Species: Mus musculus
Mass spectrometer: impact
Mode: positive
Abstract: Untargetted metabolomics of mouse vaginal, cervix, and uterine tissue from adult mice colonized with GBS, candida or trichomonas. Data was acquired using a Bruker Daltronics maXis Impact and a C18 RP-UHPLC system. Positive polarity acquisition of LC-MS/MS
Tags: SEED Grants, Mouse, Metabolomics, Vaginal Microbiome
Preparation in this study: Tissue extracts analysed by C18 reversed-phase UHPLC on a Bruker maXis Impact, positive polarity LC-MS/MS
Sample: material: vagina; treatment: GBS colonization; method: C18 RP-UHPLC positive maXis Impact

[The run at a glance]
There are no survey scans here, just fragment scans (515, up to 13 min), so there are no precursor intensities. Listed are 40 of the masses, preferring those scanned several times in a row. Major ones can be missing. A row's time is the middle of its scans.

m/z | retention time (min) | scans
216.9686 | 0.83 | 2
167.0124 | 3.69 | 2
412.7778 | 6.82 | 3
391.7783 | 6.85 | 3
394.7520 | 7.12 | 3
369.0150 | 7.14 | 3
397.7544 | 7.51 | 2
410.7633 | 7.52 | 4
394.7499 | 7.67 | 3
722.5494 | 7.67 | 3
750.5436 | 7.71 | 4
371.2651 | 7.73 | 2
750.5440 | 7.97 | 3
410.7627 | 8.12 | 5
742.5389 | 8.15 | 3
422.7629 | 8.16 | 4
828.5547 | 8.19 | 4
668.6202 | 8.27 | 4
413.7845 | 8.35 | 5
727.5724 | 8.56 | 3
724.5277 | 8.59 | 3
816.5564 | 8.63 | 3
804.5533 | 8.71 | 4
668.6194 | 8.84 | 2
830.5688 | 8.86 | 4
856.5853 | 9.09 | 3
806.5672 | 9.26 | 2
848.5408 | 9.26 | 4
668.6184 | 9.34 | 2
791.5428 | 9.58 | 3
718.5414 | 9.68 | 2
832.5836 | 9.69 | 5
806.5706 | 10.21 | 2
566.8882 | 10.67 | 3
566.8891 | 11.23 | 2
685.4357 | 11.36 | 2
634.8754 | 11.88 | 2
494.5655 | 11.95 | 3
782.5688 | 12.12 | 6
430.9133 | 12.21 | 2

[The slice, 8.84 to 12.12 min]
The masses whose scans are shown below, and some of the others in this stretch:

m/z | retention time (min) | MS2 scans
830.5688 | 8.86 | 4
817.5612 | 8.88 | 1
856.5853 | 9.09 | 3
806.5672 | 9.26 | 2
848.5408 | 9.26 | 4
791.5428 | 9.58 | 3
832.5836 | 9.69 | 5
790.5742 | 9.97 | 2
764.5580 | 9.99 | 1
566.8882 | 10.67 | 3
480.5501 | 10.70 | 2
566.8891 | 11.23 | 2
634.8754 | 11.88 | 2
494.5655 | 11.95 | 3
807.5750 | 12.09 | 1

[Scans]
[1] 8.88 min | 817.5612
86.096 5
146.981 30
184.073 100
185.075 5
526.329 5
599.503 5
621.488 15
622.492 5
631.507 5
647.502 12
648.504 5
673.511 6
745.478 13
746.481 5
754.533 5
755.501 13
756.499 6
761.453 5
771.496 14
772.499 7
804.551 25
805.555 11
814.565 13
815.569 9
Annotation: Best ion formula, uncertain: C47H79NO8P+.

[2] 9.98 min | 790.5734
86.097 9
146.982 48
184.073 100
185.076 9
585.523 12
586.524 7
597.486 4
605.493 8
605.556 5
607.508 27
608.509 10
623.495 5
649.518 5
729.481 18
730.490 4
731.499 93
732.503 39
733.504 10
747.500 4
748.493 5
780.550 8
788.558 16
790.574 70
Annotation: Best ion formula, uncertain: C44H82NNaO7P+. Likely class: Glycerophospholipids.
Peaks: 790.574 C44H82NNaO7P+ (precursor); 731.499 C41H73NaO7P+ (C3H9N lost); 146.982 C2H5NaO4P+; 86.097 C5H12N+

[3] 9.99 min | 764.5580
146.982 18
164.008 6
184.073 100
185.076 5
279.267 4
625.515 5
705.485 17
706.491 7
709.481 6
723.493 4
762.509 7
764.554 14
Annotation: Best ion formula, uncertain: C42H80NNaO7P+.
Peaks: 764.554 C42H80NNaO7P+ (precursor); 705.485 C39H71NaO7P+ (C3H9N lost); 164.008 C2H8NNaO4P+; 146.982 C2H5NaO4P+

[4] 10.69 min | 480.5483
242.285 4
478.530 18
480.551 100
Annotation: Best ion formula, uncertain: C33H70N+. A better scan would help confirm this.

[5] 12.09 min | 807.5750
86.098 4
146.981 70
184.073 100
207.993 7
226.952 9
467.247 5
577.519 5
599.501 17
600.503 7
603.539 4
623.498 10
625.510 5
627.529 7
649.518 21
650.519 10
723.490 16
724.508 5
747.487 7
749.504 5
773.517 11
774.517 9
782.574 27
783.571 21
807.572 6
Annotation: Best ion formula, uncertain: C46H81NO8P+. The selected precursor is its M+1 isotope peak.

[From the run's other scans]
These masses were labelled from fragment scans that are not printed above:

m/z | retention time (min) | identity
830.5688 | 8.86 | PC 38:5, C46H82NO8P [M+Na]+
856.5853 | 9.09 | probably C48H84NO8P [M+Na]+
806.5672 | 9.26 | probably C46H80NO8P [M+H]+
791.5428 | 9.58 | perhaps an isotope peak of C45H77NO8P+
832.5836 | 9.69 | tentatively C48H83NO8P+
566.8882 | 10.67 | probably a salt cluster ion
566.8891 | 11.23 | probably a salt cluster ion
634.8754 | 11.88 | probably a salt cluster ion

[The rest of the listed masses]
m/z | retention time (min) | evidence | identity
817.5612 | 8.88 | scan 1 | perhaps an isotope peak of C47H79NO8P+
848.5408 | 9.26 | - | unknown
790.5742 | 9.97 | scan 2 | tentatively C44H82NNaO7P+
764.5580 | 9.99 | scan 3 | tentatively C42H80NNaO7P+
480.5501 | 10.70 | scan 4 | tentatively C33H70N+
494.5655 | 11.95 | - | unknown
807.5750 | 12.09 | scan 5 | perhaps an isotope peak of C46H81NO8P+